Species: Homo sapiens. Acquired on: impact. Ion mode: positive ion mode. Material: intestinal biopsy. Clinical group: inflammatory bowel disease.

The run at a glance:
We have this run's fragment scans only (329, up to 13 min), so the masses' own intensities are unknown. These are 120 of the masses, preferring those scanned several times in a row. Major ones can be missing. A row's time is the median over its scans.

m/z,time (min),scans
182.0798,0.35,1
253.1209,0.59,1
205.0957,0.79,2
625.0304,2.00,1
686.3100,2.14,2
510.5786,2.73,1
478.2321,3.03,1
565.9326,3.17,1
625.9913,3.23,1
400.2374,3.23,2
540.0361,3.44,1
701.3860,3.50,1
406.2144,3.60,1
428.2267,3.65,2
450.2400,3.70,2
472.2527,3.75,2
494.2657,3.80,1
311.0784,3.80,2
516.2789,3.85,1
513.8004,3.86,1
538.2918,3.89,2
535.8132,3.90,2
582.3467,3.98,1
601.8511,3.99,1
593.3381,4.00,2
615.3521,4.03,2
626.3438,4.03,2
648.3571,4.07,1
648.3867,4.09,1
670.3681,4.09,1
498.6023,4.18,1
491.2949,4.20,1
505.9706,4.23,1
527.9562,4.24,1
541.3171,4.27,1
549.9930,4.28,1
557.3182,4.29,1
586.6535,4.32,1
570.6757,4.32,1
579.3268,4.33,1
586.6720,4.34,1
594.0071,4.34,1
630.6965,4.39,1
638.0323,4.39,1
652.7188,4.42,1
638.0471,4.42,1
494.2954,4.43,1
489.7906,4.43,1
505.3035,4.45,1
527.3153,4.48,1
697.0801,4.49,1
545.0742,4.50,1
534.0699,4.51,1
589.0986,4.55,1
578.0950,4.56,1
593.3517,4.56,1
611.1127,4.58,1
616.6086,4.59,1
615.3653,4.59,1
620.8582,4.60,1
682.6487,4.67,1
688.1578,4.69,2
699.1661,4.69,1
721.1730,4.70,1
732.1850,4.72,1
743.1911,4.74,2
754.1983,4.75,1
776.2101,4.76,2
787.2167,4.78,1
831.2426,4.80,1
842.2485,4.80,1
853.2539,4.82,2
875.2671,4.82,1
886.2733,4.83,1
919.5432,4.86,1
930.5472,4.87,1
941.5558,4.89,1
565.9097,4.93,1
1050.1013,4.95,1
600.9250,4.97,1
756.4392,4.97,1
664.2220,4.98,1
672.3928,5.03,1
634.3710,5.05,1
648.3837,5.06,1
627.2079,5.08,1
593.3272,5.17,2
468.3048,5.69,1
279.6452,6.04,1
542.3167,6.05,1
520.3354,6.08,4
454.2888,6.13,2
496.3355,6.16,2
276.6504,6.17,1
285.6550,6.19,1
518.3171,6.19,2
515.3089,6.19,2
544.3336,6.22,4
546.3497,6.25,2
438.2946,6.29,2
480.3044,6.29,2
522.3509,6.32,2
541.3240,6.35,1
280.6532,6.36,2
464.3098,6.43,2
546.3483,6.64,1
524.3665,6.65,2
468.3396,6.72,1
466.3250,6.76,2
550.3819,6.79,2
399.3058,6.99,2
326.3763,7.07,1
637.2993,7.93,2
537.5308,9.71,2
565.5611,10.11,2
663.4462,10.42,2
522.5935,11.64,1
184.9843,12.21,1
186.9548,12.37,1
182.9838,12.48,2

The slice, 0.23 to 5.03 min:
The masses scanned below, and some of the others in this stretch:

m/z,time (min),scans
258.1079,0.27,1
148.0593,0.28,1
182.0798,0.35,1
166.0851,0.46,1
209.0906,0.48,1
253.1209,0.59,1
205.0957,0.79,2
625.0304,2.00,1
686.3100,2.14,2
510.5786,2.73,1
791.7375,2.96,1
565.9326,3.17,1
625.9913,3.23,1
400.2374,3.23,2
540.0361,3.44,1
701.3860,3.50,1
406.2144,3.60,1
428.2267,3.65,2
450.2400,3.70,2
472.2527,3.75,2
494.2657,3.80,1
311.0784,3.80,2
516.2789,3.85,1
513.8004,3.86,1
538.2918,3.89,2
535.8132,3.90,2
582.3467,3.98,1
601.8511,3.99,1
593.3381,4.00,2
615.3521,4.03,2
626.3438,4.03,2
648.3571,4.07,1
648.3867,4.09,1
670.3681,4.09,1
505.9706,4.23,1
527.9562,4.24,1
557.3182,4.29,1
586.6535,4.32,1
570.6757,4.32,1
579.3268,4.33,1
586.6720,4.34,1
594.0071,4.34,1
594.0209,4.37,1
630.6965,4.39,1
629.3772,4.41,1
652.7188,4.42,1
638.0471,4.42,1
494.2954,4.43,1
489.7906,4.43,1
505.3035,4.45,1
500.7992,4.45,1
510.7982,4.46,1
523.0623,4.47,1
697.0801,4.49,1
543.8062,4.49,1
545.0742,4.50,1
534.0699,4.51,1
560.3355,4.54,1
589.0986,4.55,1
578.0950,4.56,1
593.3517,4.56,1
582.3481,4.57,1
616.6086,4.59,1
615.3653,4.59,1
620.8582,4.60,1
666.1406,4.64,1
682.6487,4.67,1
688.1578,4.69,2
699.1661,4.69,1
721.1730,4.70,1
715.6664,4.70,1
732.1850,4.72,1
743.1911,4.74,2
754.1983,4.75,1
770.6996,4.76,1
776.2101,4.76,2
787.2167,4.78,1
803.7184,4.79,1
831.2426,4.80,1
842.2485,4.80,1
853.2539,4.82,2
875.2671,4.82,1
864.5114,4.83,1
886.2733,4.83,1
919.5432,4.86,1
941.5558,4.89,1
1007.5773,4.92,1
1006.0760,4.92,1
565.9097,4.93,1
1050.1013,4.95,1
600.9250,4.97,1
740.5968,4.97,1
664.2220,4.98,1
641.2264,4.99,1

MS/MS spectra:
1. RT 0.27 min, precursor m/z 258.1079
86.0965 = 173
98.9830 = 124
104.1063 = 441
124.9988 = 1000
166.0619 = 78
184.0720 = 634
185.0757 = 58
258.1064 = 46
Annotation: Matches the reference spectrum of Glycero-3-phosphocholine. Formula C8H20NO6P, ion [M+H]+, structure C[N+](C)(C)CCOP(=O)([O-])OCC(O)CO.
Annotated peaks: m/z 86.0965 C5H12N+ (C3H9O6P lost); m/z 98.9830 H4O4P+ (C8H17NO2 lost); m/z 104.1063 C5H14NO+ choline; m/z 124.9988 C2H6O4P+ (C6H15NO2 lost); m/z 166.0619 C5H13NO3P+ (*P(=O)([O-])OCC[N+](C)(C)C); m/z 184.0720 C5H15NO4P+ phosphocholine head group; m/z 258.1064 C8H21NO6P+ (precursor)

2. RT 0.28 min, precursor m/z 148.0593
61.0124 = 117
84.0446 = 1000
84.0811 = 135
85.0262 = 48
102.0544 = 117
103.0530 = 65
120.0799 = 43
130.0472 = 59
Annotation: [M+H]+ of C5H9NO4; best candidate, uncertain: glutamic acid, NC(CCC(=O)O)C(=O)O. Likely class: Carboxylic acids and derivatives. A better scan would help confirm this.
Annotated peaks: m/z 84.0446 C4H6NO+ (CH2O2 + H2O lost); m/z 102.0544 C4H8NO2+ (CH2O2 lost)
Possible structures for C5H9NO4 [M+H]+ (probability): glutamic acid, NC(CCC(=O)O)C(=O)O (0.63); 4-amino-4-(dioxiran-3-yl)butanoic acid, NC(CCC(=O)O)C1OO1 (0.03); none of these (0.34)

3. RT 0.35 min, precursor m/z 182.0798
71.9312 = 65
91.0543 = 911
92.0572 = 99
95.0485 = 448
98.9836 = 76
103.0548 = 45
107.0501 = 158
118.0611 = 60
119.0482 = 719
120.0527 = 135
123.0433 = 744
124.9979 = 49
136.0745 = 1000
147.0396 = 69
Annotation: Level 2: Tyrosine | C9H11NO3 | [M+H]+ | NC(Cc1ccc(O)cc1)C(=O)O.
Annotated peaks: m/z 91.0543 C7H7+ benzyl/tropylium; m/z 95.0485 C6H7O+ (*c1ccc(O)cc1); m/z 119.0482 C8H7O+ (CH5NO2 lost); m/z 123.0433 C7H7O2+ (C2H5NO lost); m/z 136.0745 C8H10NO+ tyrosine immonium

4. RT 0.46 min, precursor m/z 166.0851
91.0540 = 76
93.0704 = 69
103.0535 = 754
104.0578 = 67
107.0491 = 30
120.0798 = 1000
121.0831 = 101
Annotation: Putatively Phenylalanine (C9H11NO2, [M+H]+): NC(Cc1ccccc1)C(=O)O.
Annotated peaks: m/z 91.0540 C7H7+ benzyl/tropylium; m/z 103.0535 C8H7+ (CH5NO2 lost); m/z 107.0491 C7H7O+ (C2H5NO lost); m/z 120.0798 C8H10N+ phenylalanine immonium

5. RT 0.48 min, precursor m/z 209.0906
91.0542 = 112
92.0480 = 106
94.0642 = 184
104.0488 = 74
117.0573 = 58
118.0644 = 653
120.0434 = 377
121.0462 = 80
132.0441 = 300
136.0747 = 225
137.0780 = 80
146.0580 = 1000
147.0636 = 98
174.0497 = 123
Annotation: C10H12N2O3, seen as [M+H]+. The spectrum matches Kynurenine, Nc1ccccc1C(=O)CC(N)C(=O)O (MSI level 2).
Annotated peaks: m/z 91.0542 C7H7+ (C3H6N2O3 lost); m/z 92.0480 C6H6N+ (*c1ccccc1N); m/z 94.0642 C6H8N+ (*c1ccccc1N); m/z 104.0488 C7H6N+ (C3H7NO3 lost); m/z 118.0644 C8H8N+ (C2H5NO3 lost); m/z 120.0434 C7H6NO+ (*C(=O)c1ccccc1N); m/z 132.0441 C8H6NO+ (C2H7NO2 lost); m/z 136.0747 C8H10NO+ (*CC(=O)c1ccccc1N)

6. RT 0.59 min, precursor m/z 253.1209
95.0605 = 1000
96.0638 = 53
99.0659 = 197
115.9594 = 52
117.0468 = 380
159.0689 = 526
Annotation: [M+H]+ of C10H16N6S; best candidate, uncertain: CN=C(NC#N)NCCSCC1N=CN=C1C.
Annotated peaks: m/z 95.0605 C5H7N2+ (C5H10N4S lost); m/z 117.0468 C4H9N2S+ (C6H8N4 lost); m/z 159.0689 C5H11N4S+ (C5H6N2 lost)
Possible structures for C10H16N6S [M+H]+ (probability): CN=C(NC#N)NCCSCC1N=CN=C1C (0.56); CN=C(NC#N)NCCSCCc1cnc[nH]1 (0.05); none of these (0.39)

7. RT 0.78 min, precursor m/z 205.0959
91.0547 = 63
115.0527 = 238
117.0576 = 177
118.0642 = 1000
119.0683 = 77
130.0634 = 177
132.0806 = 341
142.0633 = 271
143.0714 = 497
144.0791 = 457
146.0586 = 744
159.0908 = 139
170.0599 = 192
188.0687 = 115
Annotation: [M+H]+ of Tryptophan (C11H12N2O2); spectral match. NC(Cc1c[nH]c2ccccc12)C(=O)O.
Annotated peaks: m/z 115.0527 C9H7+ (C2H6N2O2 lost); m/z 118.0642 C8H8N+ (*c1c[nH]c2ccccc12); m/z 130.0634 C9H8N+ indolylmethyl (quinolinium); m/z 132.0806 C9H10N+ (*Cc1c[nH]c2ccccc12); m/z 142.0633 C10H8N+ (CH5NO2 lost); m/z 143.0714 C10H9N+•; m/z 146.0586 C9H8NO+ (C2H5NO lost); m/z 159.0908 C10H11N2+ tryptophan immonium; m/z 170.0599 C11H8NO+ (H2O + NH3 lost); m/z 188.0687 C11H10NO2+ (NH3 lost)

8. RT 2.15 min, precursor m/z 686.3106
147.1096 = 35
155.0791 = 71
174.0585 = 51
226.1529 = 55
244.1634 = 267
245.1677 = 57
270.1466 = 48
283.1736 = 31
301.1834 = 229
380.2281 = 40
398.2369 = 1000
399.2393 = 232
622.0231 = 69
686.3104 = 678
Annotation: Ion C29H48N7O10S+, likely [M+H]+ of C29H47N7O10S; structure open.
Annotated peaks: m/z 226.1529 C11H20N3O2+; m/z 244.1634 C11H22N3O3+; m/z 686.3104 C29H48N7O10S+ (precursor)
Possible structures for C29H47N7O10S [M+H]+ (probability): CSCCC(NC(C)=O)C(=O)NC(CC(=O)O)C(=O)N1CCCC1C(=O)NCC(=O)N1CCCC1C(=O)NC(CCCCN)C(=O)O (in silico) (0.21); none of these (0.79)

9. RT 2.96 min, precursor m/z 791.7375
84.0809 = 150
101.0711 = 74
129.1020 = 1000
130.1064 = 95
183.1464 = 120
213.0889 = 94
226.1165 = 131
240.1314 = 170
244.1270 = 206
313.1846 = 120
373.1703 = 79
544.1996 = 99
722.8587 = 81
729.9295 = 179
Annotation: Low-mass fragments fit 129.1020 C6H13N2O+, 84.0809 C5H10N+. Often a marker: 84.0809 (lysine or pipecolate immonium); isomers are possible. Formula: undetermined. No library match.

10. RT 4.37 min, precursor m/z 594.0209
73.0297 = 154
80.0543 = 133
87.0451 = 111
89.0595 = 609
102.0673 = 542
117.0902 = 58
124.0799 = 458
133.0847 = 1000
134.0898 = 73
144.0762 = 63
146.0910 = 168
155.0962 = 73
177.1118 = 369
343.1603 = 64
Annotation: Formula only (level 4): C19H15F2N7O9S, [M+K]+.
Annotated peaks: m/z 89.0595 C4H9O2+

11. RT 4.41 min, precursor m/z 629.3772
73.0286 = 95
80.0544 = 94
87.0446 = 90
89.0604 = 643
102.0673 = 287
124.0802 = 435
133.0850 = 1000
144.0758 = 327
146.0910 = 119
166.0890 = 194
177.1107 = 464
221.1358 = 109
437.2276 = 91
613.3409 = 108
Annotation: Low-mass fragments fit 73.0286 C3H5O2+. Formula: undetermined. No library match.

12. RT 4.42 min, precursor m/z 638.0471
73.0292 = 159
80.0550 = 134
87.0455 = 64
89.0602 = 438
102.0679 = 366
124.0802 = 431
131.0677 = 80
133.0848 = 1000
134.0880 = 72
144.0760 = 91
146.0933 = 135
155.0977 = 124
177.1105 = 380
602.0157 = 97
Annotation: Formula: undetermined. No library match.

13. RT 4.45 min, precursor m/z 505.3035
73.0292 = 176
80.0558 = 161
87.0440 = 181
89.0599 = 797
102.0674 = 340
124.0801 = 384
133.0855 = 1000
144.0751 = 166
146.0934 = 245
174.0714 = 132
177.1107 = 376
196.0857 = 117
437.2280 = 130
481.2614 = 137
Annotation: Low-mass fragments fit 87.0440 C4H7O2+. Formula: undetermined. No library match.

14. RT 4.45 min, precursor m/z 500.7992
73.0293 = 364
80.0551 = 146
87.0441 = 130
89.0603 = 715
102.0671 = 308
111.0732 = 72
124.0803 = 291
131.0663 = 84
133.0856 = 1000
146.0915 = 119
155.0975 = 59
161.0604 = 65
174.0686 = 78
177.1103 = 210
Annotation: Low-mass fragments fit 87.0441 C4H7O2+. Formula: undetermined. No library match.

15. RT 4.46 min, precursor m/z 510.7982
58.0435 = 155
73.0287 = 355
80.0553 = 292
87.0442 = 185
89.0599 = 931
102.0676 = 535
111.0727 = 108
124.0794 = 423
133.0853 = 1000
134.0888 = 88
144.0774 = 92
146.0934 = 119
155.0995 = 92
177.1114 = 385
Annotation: Low-mass fragments fit 87.0442 C4H7O2+. Formula: undetermined. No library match.

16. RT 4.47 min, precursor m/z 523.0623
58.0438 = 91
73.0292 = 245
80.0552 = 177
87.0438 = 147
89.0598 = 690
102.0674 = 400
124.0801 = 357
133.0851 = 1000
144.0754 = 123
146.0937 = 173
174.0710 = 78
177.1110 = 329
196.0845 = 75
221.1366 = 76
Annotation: Low-mass fragments fit 89.0598 C4H9O2+, 87.0438 C4H7O2+. Often a marker: 89.0598 (polyethylene glycol unit); isomers are possible. Formula: undetermined. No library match.

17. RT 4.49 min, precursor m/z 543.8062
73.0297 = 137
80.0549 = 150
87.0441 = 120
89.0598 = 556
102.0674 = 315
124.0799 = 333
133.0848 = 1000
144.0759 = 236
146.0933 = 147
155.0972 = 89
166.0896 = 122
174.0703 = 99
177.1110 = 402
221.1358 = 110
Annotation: Low-mass fragments fit 89.0598 C4H9O2+, 87.0441 C4H7O2+. Often a marker: 89.0598 (polyethylene glycol unit); isomers are possible. Formula: undetermined. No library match.

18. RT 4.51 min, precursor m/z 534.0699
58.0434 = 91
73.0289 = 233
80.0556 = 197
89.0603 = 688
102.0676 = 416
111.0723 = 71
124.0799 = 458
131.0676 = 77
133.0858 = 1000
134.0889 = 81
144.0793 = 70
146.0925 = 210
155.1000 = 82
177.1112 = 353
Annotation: Formula: undetermined. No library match.

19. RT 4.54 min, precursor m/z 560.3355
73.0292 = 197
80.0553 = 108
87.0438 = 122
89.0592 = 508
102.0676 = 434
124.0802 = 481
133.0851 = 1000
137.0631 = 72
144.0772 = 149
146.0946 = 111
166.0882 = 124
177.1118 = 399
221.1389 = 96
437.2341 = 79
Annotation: Low-mass fragments fit 89.0592 C4H9O2+, 87.0438 C4H7O2+. Often a marker: 89.0592 (polyethylene glycol unit); isomers are possible. Formula: undetermined. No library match.

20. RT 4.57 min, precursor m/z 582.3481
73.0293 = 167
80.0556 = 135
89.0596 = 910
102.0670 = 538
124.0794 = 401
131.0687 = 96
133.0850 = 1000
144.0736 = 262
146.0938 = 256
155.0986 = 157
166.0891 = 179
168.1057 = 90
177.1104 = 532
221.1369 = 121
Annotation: Low-mass fragments fit 89.0596 C4H9O2+. Often a marker: 89.0596 (polyethylene glycol unit); isomers are possible. Formula: undetermined. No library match.

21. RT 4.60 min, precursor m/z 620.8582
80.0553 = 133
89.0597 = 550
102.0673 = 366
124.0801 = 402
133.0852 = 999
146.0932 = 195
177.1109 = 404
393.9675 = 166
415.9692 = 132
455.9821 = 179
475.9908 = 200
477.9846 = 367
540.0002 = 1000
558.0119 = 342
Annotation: Low-mass fragments fit 89.0597 C4H9O2+. Often a marker: 89.0597 (polyethylene glycol unit); isomers are possible. Formula: undetermined. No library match.

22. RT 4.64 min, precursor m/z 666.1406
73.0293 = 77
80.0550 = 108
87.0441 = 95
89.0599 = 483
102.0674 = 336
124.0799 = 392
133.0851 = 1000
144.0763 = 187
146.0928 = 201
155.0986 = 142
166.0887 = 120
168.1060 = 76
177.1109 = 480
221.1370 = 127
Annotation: Low-mass fragments fit 87.0441 C4H7O2+. Formula: undetermined. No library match.

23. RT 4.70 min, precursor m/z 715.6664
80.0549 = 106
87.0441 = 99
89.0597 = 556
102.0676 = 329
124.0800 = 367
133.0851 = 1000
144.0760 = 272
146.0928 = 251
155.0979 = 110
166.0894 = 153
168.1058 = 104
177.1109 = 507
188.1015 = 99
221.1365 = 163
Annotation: Low-mass fragments fit 89.0597 C4H9O2+, 87.0441 C4H7O2+. Often a marker: 89.0597 (polyethylene glycol unit); isomers are possible. Formula: undetermined. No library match.

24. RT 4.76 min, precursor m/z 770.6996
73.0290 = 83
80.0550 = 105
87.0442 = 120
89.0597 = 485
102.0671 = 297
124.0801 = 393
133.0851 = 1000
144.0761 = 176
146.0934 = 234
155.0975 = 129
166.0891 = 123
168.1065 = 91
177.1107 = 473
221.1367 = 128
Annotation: Low-mass fragments fit 89.0597 C4H9O2+. Often a marker: 89.0597 (polyethylene glycol unit); isomers are possible. Formula: undetermined. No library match.

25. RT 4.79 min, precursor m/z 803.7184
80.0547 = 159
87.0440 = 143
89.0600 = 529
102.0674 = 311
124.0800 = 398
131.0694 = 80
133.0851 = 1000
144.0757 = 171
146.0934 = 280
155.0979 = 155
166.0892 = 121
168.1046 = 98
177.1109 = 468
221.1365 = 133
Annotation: Low-mass fragments fit 87.0440 C4H7O2+. Formula: undetermined. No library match.

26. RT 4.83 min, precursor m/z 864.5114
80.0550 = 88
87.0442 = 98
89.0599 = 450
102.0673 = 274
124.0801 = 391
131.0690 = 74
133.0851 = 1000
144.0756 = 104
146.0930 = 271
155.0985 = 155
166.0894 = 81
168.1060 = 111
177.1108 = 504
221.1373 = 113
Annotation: Formula: undetermined. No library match.

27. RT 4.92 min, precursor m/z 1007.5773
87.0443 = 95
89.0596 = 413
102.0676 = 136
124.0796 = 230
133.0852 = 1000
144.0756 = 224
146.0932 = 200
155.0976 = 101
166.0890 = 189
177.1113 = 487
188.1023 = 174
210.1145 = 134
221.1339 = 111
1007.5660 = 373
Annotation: Low-mass fragments fit 89.0596 C4H9O2+. Often a marker: 89.0596 (polyethylene glycol unit); isomers are possible. Formula: undetermined. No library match.

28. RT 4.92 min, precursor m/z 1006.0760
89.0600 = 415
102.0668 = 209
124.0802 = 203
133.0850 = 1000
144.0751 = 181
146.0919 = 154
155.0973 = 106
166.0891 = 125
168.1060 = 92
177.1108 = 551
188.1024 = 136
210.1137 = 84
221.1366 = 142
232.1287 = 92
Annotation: Formula: undetermined. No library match.

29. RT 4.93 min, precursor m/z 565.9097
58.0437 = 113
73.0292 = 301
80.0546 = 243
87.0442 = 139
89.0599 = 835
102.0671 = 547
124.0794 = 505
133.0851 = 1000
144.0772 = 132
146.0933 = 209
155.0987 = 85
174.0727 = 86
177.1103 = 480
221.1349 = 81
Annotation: Formula: undetermined. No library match.

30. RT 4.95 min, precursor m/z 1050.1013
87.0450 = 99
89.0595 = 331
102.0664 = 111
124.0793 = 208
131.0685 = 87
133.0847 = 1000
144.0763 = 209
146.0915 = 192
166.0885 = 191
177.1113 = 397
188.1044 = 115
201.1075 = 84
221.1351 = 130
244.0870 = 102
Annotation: Low-mass fragments fit 89.0595 C4H9O2+. Often a marker: 89.0595 (polyethylene glycol unit); isomers are possible. Formula: undetermined. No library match.

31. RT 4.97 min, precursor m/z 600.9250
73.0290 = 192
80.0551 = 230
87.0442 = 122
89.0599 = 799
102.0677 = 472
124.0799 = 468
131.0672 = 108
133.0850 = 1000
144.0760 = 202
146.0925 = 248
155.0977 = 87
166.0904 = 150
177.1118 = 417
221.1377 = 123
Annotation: Formula: undetermined. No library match.

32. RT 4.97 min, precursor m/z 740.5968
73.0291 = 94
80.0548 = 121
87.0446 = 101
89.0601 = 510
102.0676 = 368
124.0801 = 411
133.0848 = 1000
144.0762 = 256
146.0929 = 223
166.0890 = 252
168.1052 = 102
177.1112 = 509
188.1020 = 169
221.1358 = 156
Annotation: Formula: undetermined. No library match.

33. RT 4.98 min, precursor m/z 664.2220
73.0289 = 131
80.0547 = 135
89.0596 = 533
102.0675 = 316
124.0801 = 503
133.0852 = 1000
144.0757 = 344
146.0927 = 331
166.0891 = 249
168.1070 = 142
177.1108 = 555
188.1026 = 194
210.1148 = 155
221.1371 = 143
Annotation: Low-mass fragments fit 89.0596 C4H9O2+. Often a marker: 89.0596 (polyethylene glycol unit); isomers are possible. Formula: undetermined. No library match.

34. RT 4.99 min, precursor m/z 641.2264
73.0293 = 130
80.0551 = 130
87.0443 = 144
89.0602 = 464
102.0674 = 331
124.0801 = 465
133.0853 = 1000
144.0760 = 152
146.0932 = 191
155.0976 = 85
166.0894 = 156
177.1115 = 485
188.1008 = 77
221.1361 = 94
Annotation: Formula: undetermined. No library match.

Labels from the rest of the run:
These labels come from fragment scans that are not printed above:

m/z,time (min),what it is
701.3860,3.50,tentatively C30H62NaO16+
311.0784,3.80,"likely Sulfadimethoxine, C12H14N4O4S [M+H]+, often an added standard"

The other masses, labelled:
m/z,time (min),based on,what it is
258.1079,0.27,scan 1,"putatively Glycero-3-phosphocholine, C8H20NO6P [M+H]+"
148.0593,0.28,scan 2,"tentatively glutamic acid, C5H9NO4 [M+H]+"
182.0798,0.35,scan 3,"putatively Tyrosine, C9H11NO3 [M+H]+"
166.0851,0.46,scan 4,"putatively Phenylalanine, C9H11NO2 [M+H]+"
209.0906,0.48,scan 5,"putatively Kynurenine, C10H12N2O3 [M+H]+"
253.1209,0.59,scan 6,"tentatively CN=C(NC#N)NCCSCC1N=CN=C1C, C10H16N6S [M+H]+"
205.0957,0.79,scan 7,"putatively Tryptophan, C11H12N2O2 [M+H]+"
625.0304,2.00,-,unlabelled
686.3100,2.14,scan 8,probably C29H47N7O10S [M+H]+
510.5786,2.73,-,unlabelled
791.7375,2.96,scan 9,unlabelled
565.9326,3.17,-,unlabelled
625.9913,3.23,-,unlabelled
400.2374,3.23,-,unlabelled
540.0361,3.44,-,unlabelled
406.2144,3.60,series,"probably an ethoxylated polymer, in a series with steps of C2H4O"
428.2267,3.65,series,"probably an ethoxylated polymer, in a series with steps of C2H4O"
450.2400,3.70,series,"probably an ethoxylated polymer, in a series with steps of C2H4O"
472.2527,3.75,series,"probably an ethoxylated polymer, in a series with steps of C2H4O"
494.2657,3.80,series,"probably an ethoxylated polymer, in a series with steps of C2H4O"
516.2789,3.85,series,"probably an ethoxylated polymer, in a series with steps of C2H4O"
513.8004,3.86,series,"probably an ethoxylated polymer, in a series with steps of C2H4O"
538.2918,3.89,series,"probably an ethoxylated polymer, in a series with steps of C2H4O"
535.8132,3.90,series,"probably an ethoxylated polymer, in a series with steps of C2H4O"
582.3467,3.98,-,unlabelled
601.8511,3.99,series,"probably an ethoxylated polymer, in a series with steps of C2H4O"
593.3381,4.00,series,"probably an ethoxylated polymer, in a series with steps of C2H4O"
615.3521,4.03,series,"probably an ethoxylated polymer, in a series with steps of C2H4O"
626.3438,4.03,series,"probably an ethoxylated polymer, in a series with steps of C2H4O"
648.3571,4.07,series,"probably an ethoxylated polymer, in a series with steps of C2H4O"
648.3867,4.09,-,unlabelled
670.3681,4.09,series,"probably an ethoxylated polymer, in a series with steps of C2H4O"
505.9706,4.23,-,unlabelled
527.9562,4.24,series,"probably an ethoxylated polymer, in a series with steps of C2H4O"
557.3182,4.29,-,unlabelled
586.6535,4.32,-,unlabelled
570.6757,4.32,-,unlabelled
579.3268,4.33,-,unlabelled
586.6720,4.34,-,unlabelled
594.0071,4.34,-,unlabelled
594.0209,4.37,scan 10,probably C19H15F2N7O9S [M+K]+
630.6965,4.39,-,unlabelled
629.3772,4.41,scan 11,unlabelled
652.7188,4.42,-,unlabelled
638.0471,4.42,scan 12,unlabelled
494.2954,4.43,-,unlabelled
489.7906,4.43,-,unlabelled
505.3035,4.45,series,"probably an ethoxylated polymer, in a series with steps of C2H4O"
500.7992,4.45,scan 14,unlabelled
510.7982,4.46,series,"probably an ethoxylated polymer, in a series with steps of C2H4O"
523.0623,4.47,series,"probably an ethoxylated polymer, in a series with steps of C2H4O"
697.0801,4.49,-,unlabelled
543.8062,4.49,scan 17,unlabelled
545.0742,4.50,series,"probably an ethoxylated polymer, in a series with steps of C2H4O"
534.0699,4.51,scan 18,unlabelled
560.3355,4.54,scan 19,unlabelled
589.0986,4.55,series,"probably an ethoxylated polymer, in a series with steps of C2H4O"
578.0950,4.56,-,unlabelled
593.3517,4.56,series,"probably an ethoxylated polymer, in a series with steps of C2H4O"
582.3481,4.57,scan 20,unlabelled
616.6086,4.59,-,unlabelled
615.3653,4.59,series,"probably an ethoxylated polymer, in a series with steps of C2H4O"
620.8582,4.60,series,"probably an ethoxylated polymer, in a series with steps of C2H4O"
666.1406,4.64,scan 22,unlabelled
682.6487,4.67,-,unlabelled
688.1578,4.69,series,"probably an ethoxylated polymer, in a series with steps of C2H4O"
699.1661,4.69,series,"probably an ethoxylated polymer, in a series with steps of C2H4O"
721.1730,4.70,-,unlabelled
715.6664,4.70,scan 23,unlabelled
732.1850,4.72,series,"probably an ethoxylated polymer, in a series with steps of C2H4O"
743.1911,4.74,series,"probably an ethoxylated polymer, in a series with steps of C2H4O"
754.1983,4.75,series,"probably an ethoxylated polymer, in a series with steps of C2H4O"
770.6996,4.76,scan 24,unlabelled
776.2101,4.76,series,"probably an ethoxylated polymer, in a series with steps of C2H4O"
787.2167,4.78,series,"probably an ethoxylated polymer, in a series with steps of C2H4O"
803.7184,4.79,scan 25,unlabelled
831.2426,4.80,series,"probably an ethoxylated polymer, in a series with steps of C2H4O"
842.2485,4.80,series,"probably an ethoxylated polymer, in a series with steps of C2H4O"
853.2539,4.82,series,"probably an ethoxylated polymer, in a series with steps of C2H4O"
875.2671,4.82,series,"probably an ethoxylated polymer, in a series with steps of C2H4O"
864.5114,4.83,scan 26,unlabelled
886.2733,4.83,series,"probably an ethoxylated polymer, in a series with steps of C2H4O"
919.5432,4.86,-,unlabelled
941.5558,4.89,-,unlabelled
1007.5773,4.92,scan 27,unlabelled
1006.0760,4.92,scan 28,unlabelled
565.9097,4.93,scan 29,unlabelled
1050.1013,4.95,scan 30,unlabelled
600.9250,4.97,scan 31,unlabelled
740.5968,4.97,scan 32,unlabelled
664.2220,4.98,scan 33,unlabelled
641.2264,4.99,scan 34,unlabelled